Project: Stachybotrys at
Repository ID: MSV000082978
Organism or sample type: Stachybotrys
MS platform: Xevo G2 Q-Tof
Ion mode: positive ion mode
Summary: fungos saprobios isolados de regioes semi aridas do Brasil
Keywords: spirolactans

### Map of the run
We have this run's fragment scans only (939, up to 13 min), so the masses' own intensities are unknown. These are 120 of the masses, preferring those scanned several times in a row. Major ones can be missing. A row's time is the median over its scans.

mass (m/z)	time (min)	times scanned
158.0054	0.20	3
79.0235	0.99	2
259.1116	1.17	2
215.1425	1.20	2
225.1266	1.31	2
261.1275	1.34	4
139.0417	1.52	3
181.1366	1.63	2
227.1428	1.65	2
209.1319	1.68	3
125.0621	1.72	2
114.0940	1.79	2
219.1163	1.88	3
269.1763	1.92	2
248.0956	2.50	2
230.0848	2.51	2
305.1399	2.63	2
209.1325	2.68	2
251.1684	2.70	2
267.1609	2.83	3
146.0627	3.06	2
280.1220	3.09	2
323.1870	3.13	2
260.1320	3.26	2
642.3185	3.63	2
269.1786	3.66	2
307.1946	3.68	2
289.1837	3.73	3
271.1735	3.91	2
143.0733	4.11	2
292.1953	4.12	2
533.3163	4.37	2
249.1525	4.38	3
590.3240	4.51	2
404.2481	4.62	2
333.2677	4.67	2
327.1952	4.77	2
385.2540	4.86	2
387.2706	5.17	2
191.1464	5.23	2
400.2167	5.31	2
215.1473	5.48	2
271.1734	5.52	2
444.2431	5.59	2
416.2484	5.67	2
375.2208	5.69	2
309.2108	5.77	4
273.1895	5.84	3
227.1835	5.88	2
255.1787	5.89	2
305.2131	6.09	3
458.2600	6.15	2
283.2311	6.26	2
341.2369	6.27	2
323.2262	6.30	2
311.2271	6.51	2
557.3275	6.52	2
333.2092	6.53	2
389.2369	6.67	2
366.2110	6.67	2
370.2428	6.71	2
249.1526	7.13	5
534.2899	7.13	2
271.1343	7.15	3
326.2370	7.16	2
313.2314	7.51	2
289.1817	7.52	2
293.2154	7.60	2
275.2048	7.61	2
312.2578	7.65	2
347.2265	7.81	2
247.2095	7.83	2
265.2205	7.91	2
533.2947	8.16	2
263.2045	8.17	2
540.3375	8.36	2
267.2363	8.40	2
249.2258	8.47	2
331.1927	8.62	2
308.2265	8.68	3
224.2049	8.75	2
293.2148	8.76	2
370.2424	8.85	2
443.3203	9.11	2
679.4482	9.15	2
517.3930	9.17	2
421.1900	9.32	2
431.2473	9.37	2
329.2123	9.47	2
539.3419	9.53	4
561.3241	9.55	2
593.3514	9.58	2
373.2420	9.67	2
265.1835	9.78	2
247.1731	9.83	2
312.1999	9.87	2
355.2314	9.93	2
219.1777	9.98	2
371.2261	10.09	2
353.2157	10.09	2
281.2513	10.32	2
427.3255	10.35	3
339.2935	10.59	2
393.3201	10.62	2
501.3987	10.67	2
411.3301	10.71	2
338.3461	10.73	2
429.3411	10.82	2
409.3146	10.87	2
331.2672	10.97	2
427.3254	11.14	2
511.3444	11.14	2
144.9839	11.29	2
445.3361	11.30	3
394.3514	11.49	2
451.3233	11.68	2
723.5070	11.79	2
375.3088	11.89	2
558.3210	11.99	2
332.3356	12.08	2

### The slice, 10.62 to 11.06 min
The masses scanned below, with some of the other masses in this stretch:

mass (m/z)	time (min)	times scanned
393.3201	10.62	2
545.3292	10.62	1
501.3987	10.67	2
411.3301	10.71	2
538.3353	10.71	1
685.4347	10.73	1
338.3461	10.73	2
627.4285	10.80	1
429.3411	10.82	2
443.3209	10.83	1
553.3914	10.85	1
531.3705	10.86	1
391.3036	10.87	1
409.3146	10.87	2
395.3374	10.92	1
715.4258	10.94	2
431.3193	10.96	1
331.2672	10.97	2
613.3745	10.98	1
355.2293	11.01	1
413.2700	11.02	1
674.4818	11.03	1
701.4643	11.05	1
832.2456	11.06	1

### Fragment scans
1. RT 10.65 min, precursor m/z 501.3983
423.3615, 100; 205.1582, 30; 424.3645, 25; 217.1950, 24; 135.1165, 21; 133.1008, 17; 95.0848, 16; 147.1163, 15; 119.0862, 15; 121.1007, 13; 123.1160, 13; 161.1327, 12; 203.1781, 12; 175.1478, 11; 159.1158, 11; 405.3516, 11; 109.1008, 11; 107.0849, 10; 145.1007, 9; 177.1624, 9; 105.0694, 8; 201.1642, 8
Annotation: Composition C32H53O4+; not identified further. (p = 1.00). Likely class: Prenol lipids.
Assigned peaks: m/z 423.3615 C30H47O+ (loss of C2H6O3); m/z 405.3516 C30H45+; m/z 217.1950 C16H25+; m/z 205.1582 C14H21O+; m/z 203.1781 C15H23+; m/z 201.1642 C15H21+; m/z 177.1624 C13H21+; m/z 175.1478 C13H19+; m/z 161.1327 C12H17+; m/z 159.1158 C12H15+; m/z 147.1163 C11H15+; m/z 145.1007 C11H13+; m/z 135.1165 C10H15+; m/z 133.1008 C10H13+; m/z 123.1160 C9H15+; m/z 121.1007 C9H13+; m/z 119.0862 C9H11+; m/z 109.1008 C8H13+; m/z 107.0849 C8H11+; m/z 105.0694 C8H9+; m/z 95.0848 C7H11+

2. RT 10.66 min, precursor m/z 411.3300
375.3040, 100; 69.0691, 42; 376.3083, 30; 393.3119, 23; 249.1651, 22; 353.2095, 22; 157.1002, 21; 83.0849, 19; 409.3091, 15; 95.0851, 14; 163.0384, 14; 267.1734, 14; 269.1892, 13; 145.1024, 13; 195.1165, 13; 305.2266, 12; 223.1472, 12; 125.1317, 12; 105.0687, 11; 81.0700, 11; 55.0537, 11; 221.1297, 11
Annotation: Composition C28H43O2+; not identified further. (p = 0.94).
Assigned peaks: m/z 393.3119 C28H41O+ (loss of H2O); m/z 375.3040 C28H39+ (loss of 2 H2O); m/z 269.1892 C19H25O+; m/z 267.1734 C19H23O+; m/z 223.1472 C17H19+; m/z 195.1165 C15H15+; m/z 157.1002 C12H13+; m/z 125.1317 C9H17+; m/z 105.0687 C8H9+; m/z 95.0851 C7H11+; m/z 83.0849 C6H11+; m/z 81.0700 C6H9+; m/z 69.0691 C5H9+; m/z 55.0537 C4H7+

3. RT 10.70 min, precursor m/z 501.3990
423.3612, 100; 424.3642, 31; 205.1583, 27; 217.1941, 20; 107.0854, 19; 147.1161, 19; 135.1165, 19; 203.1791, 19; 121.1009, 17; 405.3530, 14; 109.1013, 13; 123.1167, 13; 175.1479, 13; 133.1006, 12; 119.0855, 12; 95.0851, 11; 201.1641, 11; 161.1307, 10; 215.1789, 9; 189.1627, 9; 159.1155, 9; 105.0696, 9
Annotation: Composition C32H53O4+; not identified further. (p = 1.00). Likely class: Prenol lipids.
Assigned peaks: m/z 423.3612 C30H47O+ (loss of C2H6O3); m/z 405.3530 C30H45+; m/z 217.1941 C16H25+; m/z 215.1789 C16H23+; m/z 205.1583 C14H21O+; m/z 203.1791 C15H23+; m/z 201.1641 C15H21+; m/z 189.1627 C14H21+; m/z 175.1479 C13H19+; m/z 159.1155 C12H15+; m/z 147.1161 C11H15+; m/z 135.1165 C10H15+; m/z 133.1006 C10H13+; m/z 123.1167 C9H15+; m/z 121.1009 C9H13+; m/z 119.0855 C9H11+; m/z 109.1013 C8H13+; m/z 107.0854 C8H11+; m/z 105.0696 C8H9+; m/z 95.0851 C7H11+

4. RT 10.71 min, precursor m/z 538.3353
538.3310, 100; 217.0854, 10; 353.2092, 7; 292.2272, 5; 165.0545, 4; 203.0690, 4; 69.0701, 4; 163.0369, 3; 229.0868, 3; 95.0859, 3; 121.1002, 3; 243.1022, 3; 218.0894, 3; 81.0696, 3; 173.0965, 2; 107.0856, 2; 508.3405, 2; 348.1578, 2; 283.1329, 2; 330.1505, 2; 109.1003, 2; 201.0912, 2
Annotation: Small ions: 109.1003 C8H13+, 107.0856 C8H11+, 95.0859 C7H11+, 81.0696 C6H9+, 69.0701 C5H9+. No confident formula. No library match.

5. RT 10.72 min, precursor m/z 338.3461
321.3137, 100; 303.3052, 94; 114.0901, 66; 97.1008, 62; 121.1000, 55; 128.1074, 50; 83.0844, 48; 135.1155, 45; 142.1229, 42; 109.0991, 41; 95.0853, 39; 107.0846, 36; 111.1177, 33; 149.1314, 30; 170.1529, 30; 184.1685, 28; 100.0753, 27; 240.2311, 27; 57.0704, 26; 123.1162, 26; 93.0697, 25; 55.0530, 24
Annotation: Likely formula C22H43NO ([M+H]+, ion C22H44NO+). (p = 0.96). Likely class: Fatty Acyls.
Assigned peaks: m/z 321.3137 C22H41O+ (loss of NH3); m/z 303.3052 C22H39+ (loss of H2O + NH3); m/z 240.2311 C15H30NO+ (loss of C7H14); m/z 184.1685 C11H22NO+; m/z 170.1529 C10H20NO+; m/z 149.1314 C11H17+; m/z 142.1229 C8H16NO+; m/z 135.1155 C10H15+; m/z 128.1074 C7H14NO+; m/z 123.1162 C9H15+; m/z 121.1000 C9H13+; m/z 114.0901 C6H12NO+; m/z 111.1177 C8H15+; m/z 107.0846 C8H11+; m/z 100.0753 C5H10NO+; m/z 97.1008 C7H13+; m/z 95.0853 C7H11+; m/z 93.0697 C7H9+; m/z 83.0844 C6H11+; m/z 57.0704 C4H9+; m/z 55.0530 C4H7+

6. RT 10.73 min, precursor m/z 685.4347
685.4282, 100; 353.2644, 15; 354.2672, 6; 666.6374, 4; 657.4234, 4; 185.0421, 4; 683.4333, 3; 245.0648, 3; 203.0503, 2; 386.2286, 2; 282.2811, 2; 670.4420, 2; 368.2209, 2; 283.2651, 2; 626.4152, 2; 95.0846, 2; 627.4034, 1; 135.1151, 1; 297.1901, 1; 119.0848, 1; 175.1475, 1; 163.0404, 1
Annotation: Best ion formula, uncertain: C38H62NaO9+. (p = 0.57).
Structure candidates for C38H62O9 [M+Na]+, most likely first: charantoside II, COC(C=C(C)C)CC(C)C1CCC2(C)C3C=CC45OC(OC)C3(CCC12C)C4CCC(OC1OC(CO)C(O)C(O)C1O)C5(C)C, p=0.11; something else, p=0.89
Assigned peaks: m/z 685.4282 precursor; m/z 368.2209 C20H32O6+•; m/z 353.2644 C19H38NaO4+; m/z 297.1901 C13H29O7+; m/z 245.0648 C10H13O7+; m/z 185.0421 C6H10NaO5+; m/z 175.1475 C13H19+; m/z 119.0848 C9H11+; m/z 95.0846 C7H11+

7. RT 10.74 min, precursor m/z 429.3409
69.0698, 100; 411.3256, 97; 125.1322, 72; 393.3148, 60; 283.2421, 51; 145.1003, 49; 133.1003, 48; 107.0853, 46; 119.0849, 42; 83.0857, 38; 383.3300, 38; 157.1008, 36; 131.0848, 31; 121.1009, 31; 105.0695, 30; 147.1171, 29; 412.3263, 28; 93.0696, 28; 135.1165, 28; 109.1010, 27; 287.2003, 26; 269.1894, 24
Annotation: Composition C28H45O3+; not identified further. (p = 1.00).
Structure candidates for C28H44O3 [M+H]+, most likely first: Ergosterol peroxide, CC(C)C(C)C=CC(C)C1CCC2C1(C)CCC1C23C=CC2(CC(O)CCC12C)OO3, p=0.06; 3beta,5alpha-dihydroxyergosta-7,22-dien-6-one, CC(C)C(C)C=CC(C)C1CCC2C3=CC(=O)C4(O)CC(O)CCC4(C)C3CCC21C, p=0.05; something else, p=0.89
Assigned peaks: m/z 411.3256 C28H43O2+ (loss of H2O); m/z 393.3148 C28H41O+ (loss of 2 H2O); m/z 383.3300 C27H43O+ (loss of CH2O2); m/z 287.2003 C19H27O2+; m/z 283.2421 C21H31+; m/z 269.1894 C19H25O+; m/z 157.1008 C12H13+; m/z 147.1171 C11H15+; m/z 145.1003 C11H13+; m/z 135.1165 C10H15+; m/z 133.1003 C10H13+; m/z 131.0848 C10H11+; m/z 125.1322 C9H17+; m/z 121.1009 C9H13+; m/z 119.0849 C9H11+; m/z 109.1010 C8H13+; m/z 107.0853 C8H11+; m/z 105.0695 C8H9+; m/z 93.0696 C7H9+; m/z 83.0857 C6H11+; m/z 69.0698 C5H9+

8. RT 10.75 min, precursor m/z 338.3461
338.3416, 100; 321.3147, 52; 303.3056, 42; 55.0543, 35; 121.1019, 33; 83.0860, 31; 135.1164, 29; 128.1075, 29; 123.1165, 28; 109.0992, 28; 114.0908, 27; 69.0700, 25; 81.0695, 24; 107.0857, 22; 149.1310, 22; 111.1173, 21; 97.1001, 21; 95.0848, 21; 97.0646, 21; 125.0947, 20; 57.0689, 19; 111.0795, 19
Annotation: Likely formula C22H43NO ([M+H]+, ion C22H44NO+). (p = 0.79).
Assigned peaks: m/z 338.3416 precursor; m/z 321.3147 C22H41O+ (loss of NH3); m/z 303.3056 C22H39+ (loss of H2O + NH3); m/z 135.1164 C10H15+; m/z 128.1075 C7H14NO+; m/z 123.1165 C9H15+; m/z 121.1019 C9H13+; m/z 114.0908 C6H12NO+; m/z 111.1173 C8H15+; m/z 111.0795 C7H11O+; m/z 107.0857 C8H11+; m/z 97.1001 C7H13+; m/z 97.0646 C6H9O+; m/z 95.0848 C7H11+; m/z 83.0860 C6H11+; m/z 81.0695 C6H9+; m/z 69.0700 C5H9+; m/z 57.0689 C4H9+; m/z 55.0543 C4H7+

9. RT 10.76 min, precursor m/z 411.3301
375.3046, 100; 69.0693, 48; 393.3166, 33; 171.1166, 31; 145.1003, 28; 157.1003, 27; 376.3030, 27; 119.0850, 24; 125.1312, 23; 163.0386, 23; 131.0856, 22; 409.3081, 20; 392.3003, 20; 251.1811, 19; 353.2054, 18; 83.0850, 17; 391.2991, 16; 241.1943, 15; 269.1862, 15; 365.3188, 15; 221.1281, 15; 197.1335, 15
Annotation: Best ion formula, uncertain: C28H43O2+. (p = 0.85).
Assigned peaks: m/z 393.3166 C28H41O+ (loss of H2O); m/z 375.3046 C28H39+ (loss of 2 H2O); m/z 365.3188 C27H41+ (loss of CH2O2); m/z 241.1943 C18H25+; m/z 171.1166 C13H15+; m/z 157.1003 C12H13+; m/z 145.1003 C11H13+; m/z 131.0856 C10H11+; m/z 125.1312 C9H17+; m/z 119.0850 C9H11+; m/z 83.0850 C6H11+; m/z 69.0693 C5H9+

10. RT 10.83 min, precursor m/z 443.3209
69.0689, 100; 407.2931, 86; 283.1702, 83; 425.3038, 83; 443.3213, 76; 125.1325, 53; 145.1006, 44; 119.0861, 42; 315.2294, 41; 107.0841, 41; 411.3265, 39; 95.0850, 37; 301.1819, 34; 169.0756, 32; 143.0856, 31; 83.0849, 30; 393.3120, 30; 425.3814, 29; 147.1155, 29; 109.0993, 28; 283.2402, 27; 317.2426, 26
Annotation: Precursor loses H2O to 425.3038, 2 H2O to 407.2931. Tentative formulas, best first: C28H43O4+, score 0.68. Under C28H43O4+: assigned product ions: 425.3038 C28H41O3+, 407.2931 C28H39O2+, 315.2294 C21H31O2+, 283.2402 C21H31+, 283.1702 C19H23O2+, 147.1155 C11H15+, 145.1006 C11H13+, 143.0856 C11H11+, 125.1325 C9H17+, 119.0861 C9H11+, 95.0850 C7H11+, 83.0849 C6H11+, 69.0689 C5H9+. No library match.

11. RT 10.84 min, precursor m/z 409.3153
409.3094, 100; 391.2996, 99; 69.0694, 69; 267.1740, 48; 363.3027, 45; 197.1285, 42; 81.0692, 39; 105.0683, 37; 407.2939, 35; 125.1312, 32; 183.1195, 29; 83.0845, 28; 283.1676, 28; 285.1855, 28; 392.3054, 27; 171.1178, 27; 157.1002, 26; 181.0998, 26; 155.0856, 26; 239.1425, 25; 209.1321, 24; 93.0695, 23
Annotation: Best ion formula, uncertain: C28H41O2+. (p = 0.59).
Assigned peaks: m/z 409.3094 precursor; m/z 391.2996 C28H39O+ (loss of H2O); m/z 363.3027 C27H39+ (loss of CH2O2); m/z 285.1855 C19H25O2+; m/z 283.1676 C19H23O2+; m/z 267.1740 C19H23O+; m/z 239.1425 C17H19O+; m/z 209.1321 C16H17+; m/z 181.0998 C14H13+; m/z 157.1002 C12H13+; m/z 155.0856 C12H11+; m/z 125.1312 C9H17+; m/z 93.0695 C7H9+; m/z 83.0845 C6H11+; m/z 81.0692 C6H9+; m/z 69.0694 C5H9+

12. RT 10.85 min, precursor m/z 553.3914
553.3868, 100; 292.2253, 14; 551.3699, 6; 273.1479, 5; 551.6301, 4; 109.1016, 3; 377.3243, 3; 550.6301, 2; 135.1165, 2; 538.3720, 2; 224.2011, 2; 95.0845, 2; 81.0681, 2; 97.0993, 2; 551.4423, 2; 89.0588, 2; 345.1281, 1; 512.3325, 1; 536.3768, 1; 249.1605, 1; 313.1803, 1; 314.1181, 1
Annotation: Small ions: 135.1165 C10H15+, 109.1016 C8H13+, 89.0588 C4H9O2+. No confident formula. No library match.

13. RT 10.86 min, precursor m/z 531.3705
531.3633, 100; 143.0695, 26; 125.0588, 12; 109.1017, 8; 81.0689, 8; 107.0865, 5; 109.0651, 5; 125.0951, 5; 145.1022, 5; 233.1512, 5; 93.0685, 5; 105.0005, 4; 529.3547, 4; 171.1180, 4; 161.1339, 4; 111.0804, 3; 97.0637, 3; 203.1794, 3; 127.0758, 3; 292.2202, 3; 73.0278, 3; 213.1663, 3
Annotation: Best ion formula, uncertain: C30H52NaO6+. This ion alone may not settle the call. (p = 0.64).
Assigned peaks: m/z 531.3633 precursor; m/z 233.1512 C13H22NaO2+; m/z 203.1794 C15H23+; m/z 143.0695 C7H11O3+; m/z 127.0758 C7H11O2+; m/z 125.0951 C8H13O+; m/z 125.0588 C7H9O2+; m/z 111.0804 C7H11O+; m/z 109.1017 C8H13+; m/z 109.0651 C7H9O+; m/z 97.0637 C6H9O+; m/z 81.0689 C6H9+; m/z 73.0278 C3H5O2+

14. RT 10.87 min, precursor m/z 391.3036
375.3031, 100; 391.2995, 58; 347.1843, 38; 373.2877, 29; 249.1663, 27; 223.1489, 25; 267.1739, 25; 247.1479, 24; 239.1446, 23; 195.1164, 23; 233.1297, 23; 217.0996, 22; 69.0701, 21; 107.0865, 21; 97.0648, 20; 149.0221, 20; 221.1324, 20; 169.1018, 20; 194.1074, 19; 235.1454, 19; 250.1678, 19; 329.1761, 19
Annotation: Best ion formula, uncertain: C28H39O+.

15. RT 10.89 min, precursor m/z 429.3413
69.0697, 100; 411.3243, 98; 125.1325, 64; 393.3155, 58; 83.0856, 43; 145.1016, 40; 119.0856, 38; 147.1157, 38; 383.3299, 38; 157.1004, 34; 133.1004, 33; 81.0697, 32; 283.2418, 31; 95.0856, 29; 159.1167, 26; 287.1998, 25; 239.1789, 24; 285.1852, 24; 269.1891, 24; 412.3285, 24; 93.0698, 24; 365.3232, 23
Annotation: Composition C28H45O3+; not identified further. (p = 1.00).
Structure candidates for C28H44O3 [M+H]+, most likely first: Ergosterol peroxide, CC(C)C(C)C=CC(C)C1CCC2C1(C)CCC1C23C=CC2(CC(O)CCC12C)OO3, p=0.06; 3beta,5alpha-dihydroxyergosta-7,22-dien-6-one, CC(C)C(C)C=CC(C)C1CCC2C3=CC(=O)C4(O)CC(O)CCC4(C)C3CCC21C, p=0.05; something else, p=0.89
Assigned peaks: m/z 411.3243 C28H43O2+ (loss of H2O); m/z 393.3155 C28H41O+ (loss of 2 H2O); m/z 383.3299 C27H43O+ (loss of CH2O2); m/z 287.1998 C19H27O2+; m/z 285.1852 C19H25O2+; m/z 283.2418 C21H31+; m/z 269.1891 C19H25O+; m/z 239.1789 C18H23+; m/z 159.1167 C12H15+; m/z 157.1004 C12H13+; m/z 147.1157 C11H15+; m/z 145.1016 C11H13+; m/z 133.1004 C10H13+; m/z 125.1325 C9H17+; m/z 119.0856 C9H11+; m/z 95.0856 C7H11+; m/z 93.0698 C7H9+; m/z 83.0856 C6H11+; m/z 81.0697 C6H9+; m/z 69.0697 C5H9+

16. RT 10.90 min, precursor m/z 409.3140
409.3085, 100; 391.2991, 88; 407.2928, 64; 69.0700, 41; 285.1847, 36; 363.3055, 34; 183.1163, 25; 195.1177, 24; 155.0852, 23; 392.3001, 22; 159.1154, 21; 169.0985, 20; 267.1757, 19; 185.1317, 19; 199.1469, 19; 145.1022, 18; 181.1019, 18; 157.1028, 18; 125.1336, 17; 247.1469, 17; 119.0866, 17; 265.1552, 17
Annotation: Best ion formula, uncertain: C28H41O2+. (p = 0.83).
Assigned peaks: m/z 409.3085 precursor; m/z 391.2991 C28H39O+ (loss of H2O); m/z 363.3055 C27H39+ (loss of CH2O2); m/z 285.1847 C19H25O2+; m/z 199.1469 C15H19+; m/z 195.1177 C15H15+; m/z 185.1317 C14H17+; m/z 183.1163 C14H15+; m/z 181.1019 C14H13+; m/z 159.1154 C12H15+; m/z 155.0852 C12H11+; m/z 69.0700 C5H9+

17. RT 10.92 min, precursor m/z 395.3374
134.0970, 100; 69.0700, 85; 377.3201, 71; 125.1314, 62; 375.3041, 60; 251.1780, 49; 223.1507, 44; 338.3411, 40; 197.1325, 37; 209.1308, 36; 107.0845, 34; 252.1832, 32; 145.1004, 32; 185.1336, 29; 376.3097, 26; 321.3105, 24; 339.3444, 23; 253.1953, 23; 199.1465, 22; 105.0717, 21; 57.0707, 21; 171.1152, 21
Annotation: Best ion formula, uncertain: C28H43O+. A better scan would help confirm this. (p = 0.84).
Structure candidates, most likely first: dehydroergosterol, CC(C)C(C)C=CC(C)C1CCC2C3=CC=C4CC(O)CCC4(C)C3=CCC21C as [M+H]+, p=0.06; Cerevisterol, CC(C)C(C)C=CC(C)C1CCC2C3=CC(O)C4(O)CC(O)CCC4(C)C3CCC21C as [M+H-2H2O]+, p=0.05; ergosta-5,7,22,24(28)-tetraen-3beta-ol, C=C(C=CC(C)C1CCC2C3=CC=C4CC(O)CCC4(C)C3CCC21C)C(C)C as [M+H]+, p=0.04; CC(C)C(C)C=CC(C)C1CCC2C3=CC=C4CC(O)C=CC4(C)C3CCC21C as [M+H]+, p=0.03; 24-methylcholesta-5,7,14,22-tetraen-3beta-ol, CC(C)C(C)C=CC(C)C1CC=C2C3=CC=C4CC(O)CCC4(C)C3CCC21C as [M+H]+, p=0.03; something else, p=0.79
Assigned peaks: m/z 377.3201 C28H41+ (loss of H2O); m/z 253.1953 C19H25+; m/z 251.1780 C19H23+; m/z 209.1308 C16H17+; m/z 199.1465 C15H19+; m/z 197.1325 C15H17+; m/z 171.1152 C13H15+; m/z 145.1004 C11H13+; m/z 125.1314 C9H17+; m/z 107.0845 C8H11+; m/z 69.0700 C5H9+; m/z 57.0707 C4H9+

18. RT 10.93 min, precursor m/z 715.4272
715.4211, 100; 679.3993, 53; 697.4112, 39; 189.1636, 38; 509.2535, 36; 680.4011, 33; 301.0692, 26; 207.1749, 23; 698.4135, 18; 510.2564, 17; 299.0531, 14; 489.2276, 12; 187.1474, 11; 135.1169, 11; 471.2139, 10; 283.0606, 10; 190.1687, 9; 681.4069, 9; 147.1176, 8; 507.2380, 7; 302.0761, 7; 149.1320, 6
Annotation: Best ion formula, uncertain: C44H59O8+. (p = 0.50).
Assigned peaks: m/z 715.4211 precursor; m/z 697.4112 C44H57O7+ (loss of H2O); m/z 680.4011 C44H56O6+•; m/z 679.3993 C44H55O6+ (loss of 2 H2O); m/z 509.2535 C30H37O7+; m/z 507.2380 C30H35O7+; m/z 489.2276 C30H33O6+; m/z 471.2139 C30H31O5+; m/z 302.0761 C16H14O6+•; m/z 301.0692 C16H13O6+; m/z 299.0531 C16H11O6+; m/z 283.0606 C16H11O5+; m/z 207.1749 C14H23O+; m/z 189.1636 C14H21+; m/z 187.1474 C14H19+; m/z 149.1320 C11H17+; m/z 147.1176 C11H15+; m/z 135.1169 C10H15+

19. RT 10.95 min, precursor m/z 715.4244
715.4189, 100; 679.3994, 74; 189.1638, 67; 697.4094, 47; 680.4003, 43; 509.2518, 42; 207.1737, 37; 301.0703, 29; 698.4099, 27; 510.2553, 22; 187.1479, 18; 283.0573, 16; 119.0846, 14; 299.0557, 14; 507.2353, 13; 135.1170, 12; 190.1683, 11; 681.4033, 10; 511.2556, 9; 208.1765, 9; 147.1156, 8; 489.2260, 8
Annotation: Best ion formula, uncertain: C44H59O8+. (p = 0.50).
Assigned peaks: m/z 715.4189 precursor; m/z 697.4094 C44H57O7+ (loss of H2O); m/z 679.3994 C44H55O6+ (loss of 2 H2O); m/z 509.2518 C30H37O7+; m/z 507.2353 C30H35O7+; m/z 489.2260 C30H33O6+; m/z 301.0703 C16H13O6+; m/z 299.0557 C16H11O6+; m/z 207.1737 C14H23O+; m/z 189.1638 C14H21+; m/z 187.1479 C14H19+; m/z 147.1156 C11H15+; m/z 135.1170 C10H15+; m/z 119.0846 C9H11+

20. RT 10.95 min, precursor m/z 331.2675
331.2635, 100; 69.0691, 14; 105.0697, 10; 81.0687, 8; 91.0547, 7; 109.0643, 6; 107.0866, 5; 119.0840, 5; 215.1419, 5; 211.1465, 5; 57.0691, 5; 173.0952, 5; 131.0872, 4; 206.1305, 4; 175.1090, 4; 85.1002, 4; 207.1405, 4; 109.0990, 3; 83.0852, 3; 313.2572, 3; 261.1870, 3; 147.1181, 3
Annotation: Composition C22H35O2+; not identified further. (p = 0.90).
Assigned peaks: m/z 331.2635 precursor; m/z 215.1419 C15H19O+; m/z 206.1305 C13H18O2+•; m/z 173.0952 C12H13O+; m/z 109.0643 C7H9O+; m/z 105.0697 C8H9+; m/z 91.0547 C7H7+; m/z 85.1002 C6H13+; m/z 83.0852 C6H11+; m/z 81.0687 C6H9+; m/z 69.0691 C5H9+; m/z 57.0691 C4H9+

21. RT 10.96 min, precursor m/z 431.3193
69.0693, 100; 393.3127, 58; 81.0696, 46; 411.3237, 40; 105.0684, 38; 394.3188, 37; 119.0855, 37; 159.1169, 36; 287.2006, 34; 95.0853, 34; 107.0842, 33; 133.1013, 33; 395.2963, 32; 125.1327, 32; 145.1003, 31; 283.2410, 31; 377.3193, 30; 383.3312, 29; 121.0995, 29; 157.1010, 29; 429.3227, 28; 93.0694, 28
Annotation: [M+H]+ of C27H42O4; probably Hecogenin, CC1CCC2(OC1)OC1CC3C4CCC5CC(O)CCC5(C)C4CC(=O)C3(C)C1C2C or a near isomer. (p = 0.81).
Structure candidates for C27H42O4 [M+H]+, most likely first: Hecogenin, CC1CCC2(OC1)OC1CC3C4CCC5CC(O)CCC5(C)C4CC(=O)C3(C)C1C2C, p=0.32; CC1=C(CCC(C)CO)OC2CC3C4CCC5CC(O)CCC5(C)C4CC(=O)C3(C)C12, p=0.10; CC1CCC2(OC1)OC1C(O)C3C4CCC5CCCCC5(C)C4CC(=O)C3(C)C1C2C, p=0.06; CC1CCC2(OC1)OC1CC3C4CCC5CC(O)CCC5(C)C4C(=O)CC3(C)C1C2C, p=0.04; something else, p=0.48
Assigned peaks: m/z 395.2963 C27H39O2+ (loss of 2 H2O); m/z 287.2006 C19H27O2+; m/z 283.2410 C21H31+; m/z 159.1169 C12H15+; m/z 157.1010 C12H13+; m/z 145.1003 C11H13+; m/z 133.1013 C10H13+; m/z 125.1327 C9H17+; m/z 119.0855 C9H11+; m/z 95.0853 C7H11+; m/z 93.0694 C7H9+; m/z 81.0696 C6H9+; m/z 69.0693 C5H9+

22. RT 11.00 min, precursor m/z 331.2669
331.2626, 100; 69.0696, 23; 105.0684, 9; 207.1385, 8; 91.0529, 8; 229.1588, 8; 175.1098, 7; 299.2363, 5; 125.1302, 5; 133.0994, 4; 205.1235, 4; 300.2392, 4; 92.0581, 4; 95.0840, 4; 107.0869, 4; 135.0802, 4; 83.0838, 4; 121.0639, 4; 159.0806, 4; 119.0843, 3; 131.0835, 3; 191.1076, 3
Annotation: Best ion formula, uncertain: C22H35O2+. A better scan would help confirm this. (p = 0.85).
Assigned peaks: m/z 331.2626 precursor; m/z 299.2363 C21H31O+ (loss of CH4O); m/z 229.1588 C16H21O+; m/z 207.1385 C13H19O2+; m/z 191.1076 C12H15O2+; m/z 159.0806 C11H11O+; m/z 135.0802 C9H11O+; m/z 121.0639 C8H9O+; m/z 119.0843 C9H11+; m/z 91.0529 C7H7+; m/z 69.0696 C5H9+

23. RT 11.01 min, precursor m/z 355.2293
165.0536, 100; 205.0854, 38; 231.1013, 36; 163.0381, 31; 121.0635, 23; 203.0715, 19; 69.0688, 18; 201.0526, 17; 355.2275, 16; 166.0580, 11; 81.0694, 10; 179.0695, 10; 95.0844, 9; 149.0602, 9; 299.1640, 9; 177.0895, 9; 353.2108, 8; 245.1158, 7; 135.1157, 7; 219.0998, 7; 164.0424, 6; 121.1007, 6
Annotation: [M+H]+ of C23H30O3; probably CC(C)=CCCC(C)=CCCC1(C)C=Cc2c(O)cc(C)c(C=O)c2O1 or a near isomer. (p = 0.73).
Assigned peaks: m/z 355.2275 precursor; m/z 299.1640 C19H23O3+ (loss of C4H8); m/z 245.1158 C15H17O3+; m/z 231.1013 C14H15O3+; m/z 219.0998 C13H15O3+; m/z 205.0854 C12H13O3+; m/z 179.0695 C10H11O3+; m/z 177.0895 C11H13O2+; m/z 165.0536 C9H9O3+; m/z 163.0381 C9H7O3+; m/z 149.0602 C9H9O2+; m/z 135.1157 C10H15+; m/z 121.1007 C9H13+; m/z 121.0635 C8H9O+; m/z 95.0844 C7H11+; m/z 81.0694 C6H9+; m/z 69.0688 C5H9+

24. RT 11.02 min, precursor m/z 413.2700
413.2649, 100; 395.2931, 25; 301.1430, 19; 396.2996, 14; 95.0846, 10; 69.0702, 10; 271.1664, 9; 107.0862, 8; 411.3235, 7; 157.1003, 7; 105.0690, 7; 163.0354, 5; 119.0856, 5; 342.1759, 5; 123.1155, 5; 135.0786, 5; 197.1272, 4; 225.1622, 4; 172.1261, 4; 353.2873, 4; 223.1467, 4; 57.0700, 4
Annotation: Composition C24H38NaO4+; not identified further. A better scan would help confirm this.

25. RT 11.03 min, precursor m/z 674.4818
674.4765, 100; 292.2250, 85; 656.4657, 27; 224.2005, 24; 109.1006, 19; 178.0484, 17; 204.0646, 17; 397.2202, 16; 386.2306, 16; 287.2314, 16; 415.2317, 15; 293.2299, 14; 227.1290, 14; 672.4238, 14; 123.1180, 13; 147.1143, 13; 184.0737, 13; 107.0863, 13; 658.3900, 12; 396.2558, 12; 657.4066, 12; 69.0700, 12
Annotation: Best ion formula, uncertain: C36H69NO8P+. (p = 0.53).
Assigned peaks: m/z 674.4765 precursor; m/z 656.4657 C36H67NO7P+ (loss of H2O); m/z 386.2306 C16H37NO7P+; m/z 292.2250 C18H30NO2+; m/z 224.2005 C14H26NO+; m/z 204.0646 C11H10NO3+; m/z 184.0737 C5H15NO4P+; m/z 178.0484 C9H8NO3+; m/z 109.1006 C8H13+; m/z 107.0863 C8H11+; m/z 69.0700 C5H9+

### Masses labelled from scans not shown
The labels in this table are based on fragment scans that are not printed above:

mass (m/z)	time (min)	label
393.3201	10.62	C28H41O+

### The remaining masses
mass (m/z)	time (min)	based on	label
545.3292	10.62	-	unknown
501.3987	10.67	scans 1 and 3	C32H53O4+
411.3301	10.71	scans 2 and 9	C28H43O2+
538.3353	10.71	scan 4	unknown
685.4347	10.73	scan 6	tentatively C38H62NaO9+
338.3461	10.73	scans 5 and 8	probably C22H43NO [M+H]+
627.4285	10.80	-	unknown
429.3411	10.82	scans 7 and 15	C28H45O3+
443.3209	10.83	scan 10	unknown
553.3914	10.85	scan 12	unknown
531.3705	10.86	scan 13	tentatively C30H52NaO6+
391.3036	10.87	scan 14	tentatively C28H39O+
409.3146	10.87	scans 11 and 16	tentatively C28H41O2+
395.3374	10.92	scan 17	tentatively C28H43O+
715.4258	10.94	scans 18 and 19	tentatively C44H59O8+
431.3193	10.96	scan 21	likely Hecogenin or an isomer, C27H42O4 [M+H]+
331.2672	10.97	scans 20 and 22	C22H35O2+
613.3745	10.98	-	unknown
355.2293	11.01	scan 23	likely CC(C)=CCCC(C)=CCCC1(C)C=Cc2c(O)cc(C)c(C=O)c2O1 or an isomer, C23H30O3 [M+H]+
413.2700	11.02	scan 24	probably C24H38NaO4+
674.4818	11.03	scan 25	tentatively C36H69NO8P+
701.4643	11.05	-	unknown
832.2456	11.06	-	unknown